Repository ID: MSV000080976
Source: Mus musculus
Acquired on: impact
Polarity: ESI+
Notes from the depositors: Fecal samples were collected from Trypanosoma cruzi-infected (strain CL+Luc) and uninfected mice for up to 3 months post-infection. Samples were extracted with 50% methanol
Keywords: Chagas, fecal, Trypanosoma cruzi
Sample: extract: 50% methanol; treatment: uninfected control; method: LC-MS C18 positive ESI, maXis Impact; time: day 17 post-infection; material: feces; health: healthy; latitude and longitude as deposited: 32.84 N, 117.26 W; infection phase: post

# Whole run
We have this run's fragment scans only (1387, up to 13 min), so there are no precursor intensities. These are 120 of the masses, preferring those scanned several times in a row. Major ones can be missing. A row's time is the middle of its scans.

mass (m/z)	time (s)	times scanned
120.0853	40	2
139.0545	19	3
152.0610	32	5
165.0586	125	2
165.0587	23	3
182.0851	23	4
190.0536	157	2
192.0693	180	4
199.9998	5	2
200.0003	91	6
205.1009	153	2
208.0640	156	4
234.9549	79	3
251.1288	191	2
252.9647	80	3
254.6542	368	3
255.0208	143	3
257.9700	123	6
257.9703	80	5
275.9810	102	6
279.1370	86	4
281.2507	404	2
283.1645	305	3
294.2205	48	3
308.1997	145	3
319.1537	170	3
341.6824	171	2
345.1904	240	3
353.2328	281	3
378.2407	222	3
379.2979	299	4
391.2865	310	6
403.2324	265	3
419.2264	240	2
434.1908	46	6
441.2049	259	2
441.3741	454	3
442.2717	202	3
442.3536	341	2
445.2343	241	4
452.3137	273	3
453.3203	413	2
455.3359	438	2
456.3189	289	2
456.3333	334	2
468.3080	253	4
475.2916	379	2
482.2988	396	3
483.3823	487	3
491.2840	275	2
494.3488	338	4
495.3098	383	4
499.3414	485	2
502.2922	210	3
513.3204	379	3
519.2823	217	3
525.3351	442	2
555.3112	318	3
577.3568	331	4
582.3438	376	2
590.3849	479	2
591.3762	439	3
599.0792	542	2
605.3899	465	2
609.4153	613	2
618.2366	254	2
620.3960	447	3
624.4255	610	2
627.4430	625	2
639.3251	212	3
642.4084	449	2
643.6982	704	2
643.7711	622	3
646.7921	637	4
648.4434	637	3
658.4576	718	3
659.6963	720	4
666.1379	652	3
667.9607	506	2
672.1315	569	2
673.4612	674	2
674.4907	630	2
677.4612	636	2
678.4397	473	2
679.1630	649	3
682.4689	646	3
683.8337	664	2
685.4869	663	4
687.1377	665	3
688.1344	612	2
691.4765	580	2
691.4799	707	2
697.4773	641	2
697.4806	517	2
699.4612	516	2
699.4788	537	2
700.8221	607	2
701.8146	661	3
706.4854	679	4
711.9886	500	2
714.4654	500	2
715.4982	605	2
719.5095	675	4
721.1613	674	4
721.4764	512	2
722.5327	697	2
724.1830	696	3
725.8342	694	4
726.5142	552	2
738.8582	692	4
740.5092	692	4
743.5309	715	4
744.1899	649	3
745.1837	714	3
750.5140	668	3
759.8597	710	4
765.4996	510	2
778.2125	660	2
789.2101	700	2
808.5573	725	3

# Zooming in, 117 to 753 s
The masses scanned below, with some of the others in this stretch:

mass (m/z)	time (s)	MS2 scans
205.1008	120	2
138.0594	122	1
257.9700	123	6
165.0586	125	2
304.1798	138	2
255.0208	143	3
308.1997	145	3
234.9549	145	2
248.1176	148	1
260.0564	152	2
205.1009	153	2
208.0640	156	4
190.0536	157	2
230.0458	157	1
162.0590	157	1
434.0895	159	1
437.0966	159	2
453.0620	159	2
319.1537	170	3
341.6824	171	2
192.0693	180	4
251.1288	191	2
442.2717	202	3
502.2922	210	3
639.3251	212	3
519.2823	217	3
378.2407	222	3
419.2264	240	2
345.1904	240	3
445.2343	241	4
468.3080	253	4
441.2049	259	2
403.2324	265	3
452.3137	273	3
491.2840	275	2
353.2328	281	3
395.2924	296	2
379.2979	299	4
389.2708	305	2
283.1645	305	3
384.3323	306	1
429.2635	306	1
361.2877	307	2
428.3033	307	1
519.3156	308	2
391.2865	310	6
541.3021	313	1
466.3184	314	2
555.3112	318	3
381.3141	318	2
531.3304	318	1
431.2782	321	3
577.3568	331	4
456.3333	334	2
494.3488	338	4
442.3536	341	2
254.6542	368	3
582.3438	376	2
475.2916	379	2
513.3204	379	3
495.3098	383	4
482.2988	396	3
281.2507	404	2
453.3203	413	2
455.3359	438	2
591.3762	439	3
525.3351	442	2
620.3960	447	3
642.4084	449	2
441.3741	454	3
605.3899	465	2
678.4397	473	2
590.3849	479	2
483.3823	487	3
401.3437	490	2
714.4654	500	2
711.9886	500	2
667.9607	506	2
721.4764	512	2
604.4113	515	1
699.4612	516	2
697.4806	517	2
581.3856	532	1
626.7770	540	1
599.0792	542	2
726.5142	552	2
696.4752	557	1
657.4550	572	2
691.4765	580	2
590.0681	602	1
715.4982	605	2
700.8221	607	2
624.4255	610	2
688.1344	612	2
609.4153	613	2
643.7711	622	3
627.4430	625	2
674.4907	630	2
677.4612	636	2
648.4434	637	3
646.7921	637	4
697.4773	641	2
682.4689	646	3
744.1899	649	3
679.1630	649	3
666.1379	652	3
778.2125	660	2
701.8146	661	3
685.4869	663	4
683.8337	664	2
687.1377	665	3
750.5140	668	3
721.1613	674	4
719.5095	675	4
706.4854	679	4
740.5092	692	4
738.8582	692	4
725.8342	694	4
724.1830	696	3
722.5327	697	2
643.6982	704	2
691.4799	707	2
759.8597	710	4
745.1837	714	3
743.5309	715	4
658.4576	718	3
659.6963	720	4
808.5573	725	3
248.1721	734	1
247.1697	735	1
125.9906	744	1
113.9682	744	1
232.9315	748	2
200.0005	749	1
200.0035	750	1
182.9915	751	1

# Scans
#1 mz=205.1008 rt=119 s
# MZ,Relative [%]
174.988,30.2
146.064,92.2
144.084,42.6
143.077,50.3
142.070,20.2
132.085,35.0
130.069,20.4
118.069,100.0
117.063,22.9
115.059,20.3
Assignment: Ion C11H13N2O2+, likely [M+H]+ of C11H12N2O2; structure open. Much of the strong signal is not assigned to this ion.

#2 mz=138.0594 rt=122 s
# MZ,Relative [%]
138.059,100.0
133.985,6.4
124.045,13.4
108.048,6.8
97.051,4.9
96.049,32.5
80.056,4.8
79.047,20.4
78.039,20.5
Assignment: Mass differences fit CH2O to 108.048, C2H2O to 96.049, C2H4O2 to 78.039.

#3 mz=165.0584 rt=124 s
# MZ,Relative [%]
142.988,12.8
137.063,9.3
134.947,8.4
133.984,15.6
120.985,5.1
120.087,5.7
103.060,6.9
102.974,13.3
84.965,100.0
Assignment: Likely inorganic or metal-containing ion.

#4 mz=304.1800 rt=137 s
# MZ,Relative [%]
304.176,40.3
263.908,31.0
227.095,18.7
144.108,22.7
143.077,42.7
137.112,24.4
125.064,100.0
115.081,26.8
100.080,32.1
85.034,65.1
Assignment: Best ion formula, uncertain: C14H26NO6+. Much of the strong signal is not assigned to this ion.

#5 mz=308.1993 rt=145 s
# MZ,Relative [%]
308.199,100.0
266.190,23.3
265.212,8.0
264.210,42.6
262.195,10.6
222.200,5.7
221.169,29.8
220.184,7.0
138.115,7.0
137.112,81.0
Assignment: Best ion formula, uncertain: C16H26N3O3+. A better scan would help confirm this.

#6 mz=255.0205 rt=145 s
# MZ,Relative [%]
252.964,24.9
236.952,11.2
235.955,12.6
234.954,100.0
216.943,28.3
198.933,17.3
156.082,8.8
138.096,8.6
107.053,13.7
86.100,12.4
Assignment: Likely inorganic or metal-containing ion. A better scan would help confirm this.

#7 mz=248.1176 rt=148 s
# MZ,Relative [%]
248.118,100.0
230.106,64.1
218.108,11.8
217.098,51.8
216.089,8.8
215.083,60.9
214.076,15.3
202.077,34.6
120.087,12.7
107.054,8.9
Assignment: Mass differences fit H2O to 230.106, CH2O to 218.108, C2H6O to 202.077.

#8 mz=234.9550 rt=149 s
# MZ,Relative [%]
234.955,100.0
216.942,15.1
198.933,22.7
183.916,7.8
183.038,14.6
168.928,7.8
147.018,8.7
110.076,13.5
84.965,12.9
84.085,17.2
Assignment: Likely inorganic or metal-containing ion. A better scan would help confirm this.

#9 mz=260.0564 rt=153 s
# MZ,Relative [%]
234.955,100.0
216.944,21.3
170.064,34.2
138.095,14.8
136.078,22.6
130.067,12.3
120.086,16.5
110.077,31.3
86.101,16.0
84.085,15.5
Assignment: No confident match or formula.

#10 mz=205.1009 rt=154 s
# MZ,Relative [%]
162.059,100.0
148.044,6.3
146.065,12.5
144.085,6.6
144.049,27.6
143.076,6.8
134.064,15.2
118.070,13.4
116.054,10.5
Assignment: Formula candidates: C8H17N2O2S+, score 0.88. If right, neutral C8H16N2O2S, [M+H]+. Assuming C8H17N2O2S+: fragments: 162.059 C6H12NO2S+, 148.044 C5H10NO2S+, 146.065 C6H12NOS+, 144.085 C7H14NS+, 144.049 C6H10NOS+, 134.064 C5H12NOS+, 118.070 C5H12NS+, 116.054 C5H10NS+.

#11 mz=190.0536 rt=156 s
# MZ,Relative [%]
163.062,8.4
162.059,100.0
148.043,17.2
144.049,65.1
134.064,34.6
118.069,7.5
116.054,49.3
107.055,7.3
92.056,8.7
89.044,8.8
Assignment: Likely metal adduct ion.

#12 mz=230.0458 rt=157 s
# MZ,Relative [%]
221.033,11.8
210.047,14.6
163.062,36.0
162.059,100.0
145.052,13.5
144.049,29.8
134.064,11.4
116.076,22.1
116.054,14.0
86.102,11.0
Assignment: Ion C7H13NNaO4S+, likely [M+Na]+ of C7H13NO4S; structure open. This ion alone may not settle the call.
Assigned peaks: 116.054: C5H10NS+ loss of C2H3NaO4; 134.064: C5H12NOS+ loss of C2HNaO3; 144.049: C6H10NOS+ loss of CH3NaO3; 162.059: C6H12NO2S+ loss of CHNaO2

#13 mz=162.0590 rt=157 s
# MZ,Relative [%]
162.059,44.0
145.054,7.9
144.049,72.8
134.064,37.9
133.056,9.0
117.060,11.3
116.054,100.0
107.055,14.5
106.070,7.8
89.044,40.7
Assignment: Best ion formula, uncertain: C6H12NO2S+. A better scan would help confirm this.
Assigned peaks: 89.044: C4H9S+ loss of C2H3NO2; 106.070: C4H12NS+ loss of C2O2; 107.055: C4H11OS+ loss of C2HNO; 116.054: C5H10NS+ loss of CH2O2; 134.064: C5H12NOS+ loss of CO; 144.049: C6H10NOS+ loss of H2O; 162.059: C6H12NO2S+ (precursor)

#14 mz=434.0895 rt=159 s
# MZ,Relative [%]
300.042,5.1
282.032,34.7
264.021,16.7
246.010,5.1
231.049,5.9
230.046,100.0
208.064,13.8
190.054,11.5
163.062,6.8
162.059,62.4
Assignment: Formula candidates: C15H20N3O10S+, score 0.21.

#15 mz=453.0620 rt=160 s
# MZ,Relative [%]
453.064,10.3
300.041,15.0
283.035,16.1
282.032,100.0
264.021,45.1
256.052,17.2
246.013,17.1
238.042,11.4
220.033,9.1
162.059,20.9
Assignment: Formula candidates: C18H17N2O10S+, score 0.24.

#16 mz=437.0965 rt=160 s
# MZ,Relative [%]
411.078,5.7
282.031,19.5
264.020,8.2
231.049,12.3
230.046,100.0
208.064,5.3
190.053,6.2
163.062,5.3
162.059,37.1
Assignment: Best ion formula, uncertain: C20H18N2NaO8+.

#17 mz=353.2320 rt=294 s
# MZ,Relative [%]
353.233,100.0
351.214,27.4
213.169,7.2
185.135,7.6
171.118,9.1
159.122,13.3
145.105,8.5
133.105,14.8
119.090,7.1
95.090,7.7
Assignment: Best ion formula, uncertain: C20H33O5+. A better scan would help confirm this.

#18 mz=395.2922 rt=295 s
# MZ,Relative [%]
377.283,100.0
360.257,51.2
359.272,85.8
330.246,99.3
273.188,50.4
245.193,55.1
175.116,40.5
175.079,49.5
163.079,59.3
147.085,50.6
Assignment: Mass differences fit H2O to 377.283, H2O + NH3 to 360.257, 2 H2O to 359.272.

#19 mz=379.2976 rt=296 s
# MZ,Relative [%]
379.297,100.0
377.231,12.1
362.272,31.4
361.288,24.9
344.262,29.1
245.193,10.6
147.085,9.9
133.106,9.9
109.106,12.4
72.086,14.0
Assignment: Best ion formula, uncertain: C22H39N2O3+.

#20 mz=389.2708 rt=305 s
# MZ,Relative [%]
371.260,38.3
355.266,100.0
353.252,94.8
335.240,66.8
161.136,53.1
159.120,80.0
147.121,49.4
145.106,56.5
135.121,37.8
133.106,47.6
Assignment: The ion is C24H37O4+. Much of the strong signal is not assigned to this ion.

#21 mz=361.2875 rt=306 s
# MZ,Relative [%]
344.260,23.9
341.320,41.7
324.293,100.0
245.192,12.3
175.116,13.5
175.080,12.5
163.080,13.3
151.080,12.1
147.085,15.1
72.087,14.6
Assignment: The ion is C22H37N2O2+. A better scan would help confirm this. Much of the strong signal is not assigned to this ion.

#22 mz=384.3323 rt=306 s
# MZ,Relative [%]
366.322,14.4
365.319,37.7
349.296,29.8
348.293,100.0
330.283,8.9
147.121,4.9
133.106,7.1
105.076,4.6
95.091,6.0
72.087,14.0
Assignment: Best ion formula, uncertain: C22H43N2O3+. What was isolated is the M+1 isotope of that ion.

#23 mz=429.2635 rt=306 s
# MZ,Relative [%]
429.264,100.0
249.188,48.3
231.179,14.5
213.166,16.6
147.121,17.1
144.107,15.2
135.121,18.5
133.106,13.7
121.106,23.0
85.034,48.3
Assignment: Best ion formula, uncertain: C24H38NaO5+.

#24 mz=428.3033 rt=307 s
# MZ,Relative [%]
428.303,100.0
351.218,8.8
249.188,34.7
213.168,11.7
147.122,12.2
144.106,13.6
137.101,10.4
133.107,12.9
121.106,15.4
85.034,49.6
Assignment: Best ion formula, uncertain: C23H42NO6+. A better scan would help confirm this.

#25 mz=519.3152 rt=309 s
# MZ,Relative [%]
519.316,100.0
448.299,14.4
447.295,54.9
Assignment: Ion C24H48NaO10+, likely [M+Na]+ of C24H48O10; structure open.
Structure candidates for C24H48O10 [M+Na]+, most likely first: CC(O)COC(C)COC(C)COC(C)COC(C)COC(C)COC(C)COCCC(=O)O (22%); CC(O)COC(C)COC(C)COC(C)COC(C)COC(C)COC(C)COC(C)C(=O)O (in silico) (4%); CCCCCCCOCCOCCOCCOCCOCCOCCOCCOCCC(=O)O (3%); CC(CO)OCC(C)OCC(C)OCC(C)OCC(C)OCC(C)OCC(C)OCCC(=O)O (in silico) (3%); none of these (68%)

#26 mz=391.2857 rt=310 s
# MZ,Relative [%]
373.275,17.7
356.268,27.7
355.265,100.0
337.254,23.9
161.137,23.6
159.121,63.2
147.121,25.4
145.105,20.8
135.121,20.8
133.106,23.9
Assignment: The ion is C24H39O4+. A better scan would help confirm this. Much of the strong signal is not assigned to this ion.

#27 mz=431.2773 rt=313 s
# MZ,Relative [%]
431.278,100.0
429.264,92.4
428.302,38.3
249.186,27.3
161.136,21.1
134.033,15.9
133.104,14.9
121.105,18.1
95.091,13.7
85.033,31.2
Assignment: The ion is C24H40NaO5+. A better scan would help confirm this.

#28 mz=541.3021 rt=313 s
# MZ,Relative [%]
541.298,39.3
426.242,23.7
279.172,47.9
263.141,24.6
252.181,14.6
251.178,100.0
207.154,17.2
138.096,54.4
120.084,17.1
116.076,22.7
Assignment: Ion C29H41N4O6+, likely [M+H]+ of C29H40N4O6; structure open.
Assigned peaks: 251.178: C14H23N2O2+; 263.141: C14H19N2O3+; 279.172: C15H23N2O3+; 426.242: C24H32N3O4+ loss of C5H9NO2

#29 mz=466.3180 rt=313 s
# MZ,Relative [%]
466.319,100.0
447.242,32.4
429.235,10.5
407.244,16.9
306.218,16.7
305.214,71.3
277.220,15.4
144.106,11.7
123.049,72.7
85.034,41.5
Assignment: The ion is C26H44NO6+.

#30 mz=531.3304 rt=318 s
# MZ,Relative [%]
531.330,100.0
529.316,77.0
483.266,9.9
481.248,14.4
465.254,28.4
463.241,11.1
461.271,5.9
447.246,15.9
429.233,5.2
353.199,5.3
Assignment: Formula candidates: C26H47N2O9+, score 0.27.

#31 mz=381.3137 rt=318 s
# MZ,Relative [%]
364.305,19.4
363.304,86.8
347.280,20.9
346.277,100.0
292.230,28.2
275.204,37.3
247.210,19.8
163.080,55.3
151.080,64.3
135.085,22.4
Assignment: Best ion formula, uncertain: C22H41N2O3+. A better scan would help confirm this. Much of the strong signal is not assigned to this ion.

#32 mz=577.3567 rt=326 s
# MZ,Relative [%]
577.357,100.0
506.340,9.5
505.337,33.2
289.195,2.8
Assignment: Ion C27H54NaO11+, likely [M+Na]+ of C27H54O11; structure open. Likely class: Organooxygen compounds. This ion alone may not settle the call.

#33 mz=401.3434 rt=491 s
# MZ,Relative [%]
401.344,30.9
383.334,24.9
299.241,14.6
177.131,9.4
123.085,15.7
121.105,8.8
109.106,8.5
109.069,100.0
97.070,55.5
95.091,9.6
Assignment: Ion C27H45O2+, likely [M+H]+ of C27H44O2; structure open. Much of the strong signal is not assigned to this ion.

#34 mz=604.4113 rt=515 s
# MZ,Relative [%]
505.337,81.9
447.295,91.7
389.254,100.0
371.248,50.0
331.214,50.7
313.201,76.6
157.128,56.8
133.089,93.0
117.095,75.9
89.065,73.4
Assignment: Best ion formula, uncertain: C28H62NO10S+. The call may need more than this one scan.

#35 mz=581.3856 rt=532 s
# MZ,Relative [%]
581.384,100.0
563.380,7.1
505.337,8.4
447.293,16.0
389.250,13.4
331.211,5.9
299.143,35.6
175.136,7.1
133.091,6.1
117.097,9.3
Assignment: Mass differences fit H2O to 563.380.

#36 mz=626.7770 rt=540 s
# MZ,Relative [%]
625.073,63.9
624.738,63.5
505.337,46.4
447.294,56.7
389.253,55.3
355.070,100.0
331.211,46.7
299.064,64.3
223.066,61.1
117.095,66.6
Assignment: Likely siloxane background ion.

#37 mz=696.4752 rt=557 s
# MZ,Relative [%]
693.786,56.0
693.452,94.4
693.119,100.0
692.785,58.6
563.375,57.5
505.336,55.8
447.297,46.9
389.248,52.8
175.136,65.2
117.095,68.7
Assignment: No confident match or formula.

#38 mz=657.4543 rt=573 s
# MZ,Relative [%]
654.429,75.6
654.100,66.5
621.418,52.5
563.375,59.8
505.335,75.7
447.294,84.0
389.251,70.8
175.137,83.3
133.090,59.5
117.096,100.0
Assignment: Best ion formula, uncertain: C34H66NaO10+. The call may need more than this one scan. Much of the strong signal is not assigned to this ion.

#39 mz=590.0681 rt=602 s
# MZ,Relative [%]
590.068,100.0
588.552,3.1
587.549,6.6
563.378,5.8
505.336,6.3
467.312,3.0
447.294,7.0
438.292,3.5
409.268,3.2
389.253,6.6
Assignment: Likely inorganic or metal-containing ion. A better scan would help confirm this.

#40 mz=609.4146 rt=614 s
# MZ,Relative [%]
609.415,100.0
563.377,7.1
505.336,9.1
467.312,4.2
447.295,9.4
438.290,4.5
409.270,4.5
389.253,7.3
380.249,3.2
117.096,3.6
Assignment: Mass differences fit C2H6O to 563.377.

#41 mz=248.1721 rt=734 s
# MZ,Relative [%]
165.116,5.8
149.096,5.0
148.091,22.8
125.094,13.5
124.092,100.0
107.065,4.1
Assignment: Best ion formula, uncertain: C12H19N6+. What was isolated is the M+1 isotope of that ion.

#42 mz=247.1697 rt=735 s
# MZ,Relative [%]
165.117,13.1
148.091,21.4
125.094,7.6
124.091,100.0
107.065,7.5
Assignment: Best ion formula, uncertain: C12H19N6+. A better scan would help confirm this. Much of the strong signal is not assigned to this ion.

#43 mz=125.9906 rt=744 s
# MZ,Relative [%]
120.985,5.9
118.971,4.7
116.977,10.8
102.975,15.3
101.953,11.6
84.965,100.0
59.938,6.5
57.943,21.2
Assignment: Likely inorganic or metal-containing ion.

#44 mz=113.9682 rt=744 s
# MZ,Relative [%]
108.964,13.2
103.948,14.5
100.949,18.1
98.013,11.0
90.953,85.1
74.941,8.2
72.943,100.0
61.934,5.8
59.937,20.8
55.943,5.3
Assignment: Likely inorganic or metal-containing ion.

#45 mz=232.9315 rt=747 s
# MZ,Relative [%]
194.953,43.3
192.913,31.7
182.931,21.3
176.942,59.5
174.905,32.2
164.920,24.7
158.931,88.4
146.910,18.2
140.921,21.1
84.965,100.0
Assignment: Likely inorganic or metal-containing ion.

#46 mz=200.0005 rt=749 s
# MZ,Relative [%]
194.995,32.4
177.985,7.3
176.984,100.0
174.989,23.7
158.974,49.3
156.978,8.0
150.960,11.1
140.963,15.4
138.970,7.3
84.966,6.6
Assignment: Likely inorganic or metal-containing ion.

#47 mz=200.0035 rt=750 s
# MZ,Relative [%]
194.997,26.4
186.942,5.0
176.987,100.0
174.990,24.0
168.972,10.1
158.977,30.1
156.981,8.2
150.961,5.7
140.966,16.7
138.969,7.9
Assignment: Likely inorganic or metal-containing ion.

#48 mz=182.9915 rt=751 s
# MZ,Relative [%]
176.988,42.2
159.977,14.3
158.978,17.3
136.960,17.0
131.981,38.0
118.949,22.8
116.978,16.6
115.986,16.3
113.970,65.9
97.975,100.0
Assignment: Likely inorganic or metal-containing ion.

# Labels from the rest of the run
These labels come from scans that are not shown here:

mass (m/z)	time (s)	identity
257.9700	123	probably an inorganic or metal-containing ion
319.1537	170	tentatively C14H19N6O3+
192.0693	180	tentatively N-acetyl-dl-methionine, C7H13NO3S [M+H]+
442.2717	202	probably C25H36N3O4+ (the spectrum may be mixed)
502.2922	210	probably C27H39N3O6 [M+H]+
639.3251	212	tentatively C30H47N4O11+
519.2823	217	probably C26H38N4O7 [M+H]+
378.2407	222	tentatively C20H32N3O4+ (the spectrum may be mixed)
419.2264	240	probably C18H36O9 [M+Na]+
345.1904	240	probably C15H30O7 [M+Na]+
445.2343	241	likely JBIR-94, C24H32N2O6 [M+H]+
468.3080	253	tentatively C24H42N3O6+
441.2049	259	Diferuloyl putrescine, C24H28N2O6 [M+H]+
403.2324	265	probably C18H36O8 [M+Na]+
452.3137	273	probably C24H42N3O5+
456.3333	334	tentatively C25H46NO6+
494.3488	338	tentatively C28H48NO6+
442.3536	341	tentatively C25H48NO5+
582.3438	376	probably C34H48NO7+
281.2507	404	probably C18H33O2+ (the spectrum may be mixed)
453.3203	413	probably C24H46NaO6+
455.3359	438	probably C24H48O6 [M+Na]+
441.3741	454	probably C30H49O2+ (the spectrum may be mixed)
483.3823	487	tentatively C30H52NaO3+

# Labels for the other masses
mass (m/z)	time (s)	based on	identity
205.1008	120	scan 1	probably C11H12N2O2 [M+H]+ (the spectrum may be mixed)
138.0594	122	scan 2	unknown
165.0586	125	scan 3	probably an inorganic or metal-containing ion
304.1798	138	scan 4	tentatively C14H26NO6+ (the spectrum may be mixed)
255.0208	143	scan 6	probably an inorganic or metal-containing ion
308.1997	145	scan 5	tentatively C16H26N3O3+
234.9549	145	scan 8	probably an inorganic or metal-containing ion
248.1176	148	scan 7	unknown
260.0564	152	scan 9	unknown
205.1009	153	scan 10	unknown
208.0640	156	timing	probably [M+H]+ of the molecule that gives 230.0458 (C7H13NO4S)
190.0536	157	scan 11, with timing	probably [M+H-H2O]+ of the molecule that gives 230.0458 (C7H13NO4S)
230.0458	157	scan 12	probably C7H13NO4S [M+Na]+
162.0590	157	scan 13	tentatively C6H12NO2S+
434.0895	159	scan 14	unknown
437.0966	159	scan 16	tentatively C20H18N2NaO8+
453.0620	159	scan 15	unknown
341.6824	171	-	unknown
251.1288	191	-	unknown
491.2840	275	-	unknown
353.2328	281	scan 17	tentatively C20H33O5+
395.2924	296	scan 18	unknown
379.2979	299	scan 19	tentatively C22H39N2O3+
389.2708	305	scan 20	probably C24H37O4+ (the spectrum may be mixed)
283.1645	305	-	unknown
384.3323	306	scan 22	perhaps an isotope peak of C22H43N2O3+
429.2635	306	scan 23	tentatively C24H38NaO5+
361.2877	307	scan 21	probably C22H37N2O2+ (the spectrum may be mixed)
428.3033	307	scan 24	tentatively C23H42NO6+
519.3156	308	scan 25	probably C24H48O10 [M+Na]+
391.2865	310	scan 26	probably C24H39O4+ (the spectrum may be mixed)
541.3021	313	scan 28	probably C29H40N4O6 [M+H]+
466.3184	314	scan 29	probably C26H44NO6+
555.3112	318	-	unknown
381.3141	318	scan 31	tentatively C22H41N2O3+ (the spectrum may be mixed)
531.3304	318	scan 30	unknown
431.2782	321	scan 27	probably C24H40NaO5+
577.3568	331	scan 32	probably C27H54O11 [M+Na]+
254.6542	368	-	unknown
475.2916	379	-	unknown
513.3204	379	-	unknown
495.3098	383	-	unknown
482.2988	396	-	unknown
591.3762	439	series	probably an ethoxylated polymer, in a series with steps of C2H4O
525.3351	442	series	probably an ethoxylated polymer, in a series with steps of C2H4O
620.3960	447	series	probably an ethoxylated polymer, in a series with steps of C2H4O
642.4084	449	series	probably an ethoxylated polymer, in a series with steps of C2H4O
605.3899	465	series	probably an ethoxylated polymer, in a series with steps of C2H4O
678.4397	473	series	probably an ethoxylated polymer, in a series with steps of C2H4O
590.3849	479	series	probably an ethoxylated polymer, in a series with steps of C2H4O
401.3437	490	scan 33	probably C27H44O2 [M+H]+ (the spectrum may be mixed)
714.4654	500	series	probably an ethoxylated polymer, in a series with steps of C2H4O
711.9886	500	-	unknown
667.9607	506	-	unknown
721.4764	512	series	probably an ethoxylated polymer, in a series with steps of C2H4O
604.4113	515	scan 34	tentatively C28H62NO10S+
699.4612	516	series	probably an ethoxylated polymer, in a series with steps of C2H4O
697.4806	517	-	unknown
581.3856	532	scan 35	unknown
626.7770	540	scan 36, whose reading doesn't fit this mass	unknown
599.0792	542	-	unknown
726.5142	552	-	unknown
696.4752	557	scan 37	unknown
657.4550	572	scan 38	tentatively C34H66NaO10+ (the spectrum may be mixed), in a PEG-type series, so probably a contaminant
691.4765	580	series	probably an ethoxylated polymer, in a series with steps of C2H4O
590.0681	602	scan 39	probably an inorganic or metal-containing ion
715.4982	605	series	probably an ethoxylated polymer, in a series with steps of C2H4O
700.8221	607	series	probably an ethoxylated polymer, in a series with steps of C2H4O
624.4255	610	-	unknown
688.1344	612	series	probably an ethoxylated polymer, in a series with steps of C2H4O
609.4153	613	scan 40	unknown
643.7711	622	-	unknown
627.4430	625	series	probably an ethoxylated polymer, in a series with steps of C2H4O
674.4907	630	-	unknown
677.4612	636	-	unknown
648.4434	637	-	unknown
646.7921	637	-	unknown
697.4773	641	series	probably an ethoxylated polymer, in a series with steps of C2H4O
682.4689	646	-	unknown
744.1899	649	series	probably an ethoxylated polymer, in a series with steps of C2H4O
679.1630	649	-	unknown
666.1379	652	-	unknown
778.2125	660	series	probably an ethoxylated polymer, in a series with steps of C2H4O
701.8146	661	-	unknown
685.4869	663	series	probably an ethoxylated polymer, in a series with steps of C2H4O
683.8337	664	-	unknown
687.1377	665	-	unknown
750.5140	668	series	probably an ethoxylated polymer, in a series with steps of C2H4O
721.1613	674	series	probably an ethoxylated polymer, in a series with steps of C2H4O
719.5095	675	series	probably an ethoxylated polymer, in a series with steps of C2H4O
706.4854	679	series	probably an ethoxylated polymer, in a series with steps of C2H4O
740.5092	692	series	probably an ethoxylated polymer, in a series with steps of C2H4O
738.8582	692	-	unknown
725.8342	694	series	probably an ethoxylated polymer, in a series with steps of C2H4O
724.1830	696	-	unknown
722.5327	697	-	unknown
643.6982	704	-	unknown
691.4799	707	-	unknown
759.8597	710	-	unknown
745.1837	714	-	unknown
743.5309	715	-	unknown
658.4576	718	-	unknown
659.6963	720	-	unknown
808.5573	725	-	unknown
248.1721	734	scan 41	perhaps an isotope peak of C12H19N6+
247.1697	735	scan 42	tentatively C12H19N6+ (the spectrum may be mixed)
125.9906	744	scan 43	probably an inorganic or metal-containing ion
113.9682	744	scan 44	probably an inorganic or metal-containing ion
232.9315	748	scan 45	probably an inorganic or metal-containing ion
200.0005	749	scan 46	probably an inorganic or metal-containing ion
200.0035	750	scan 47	probably an inorganic or metal-containing ion
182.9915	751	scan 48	probably an inorganic or metal-containing ion

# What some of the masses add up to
- At 157 s, 3 masses probably come from one molecule, C7H13NO4S: 230.0458 [M+Na]+, 208.0640 [M+H]+ and 190.0536 [M+H-H2O]+.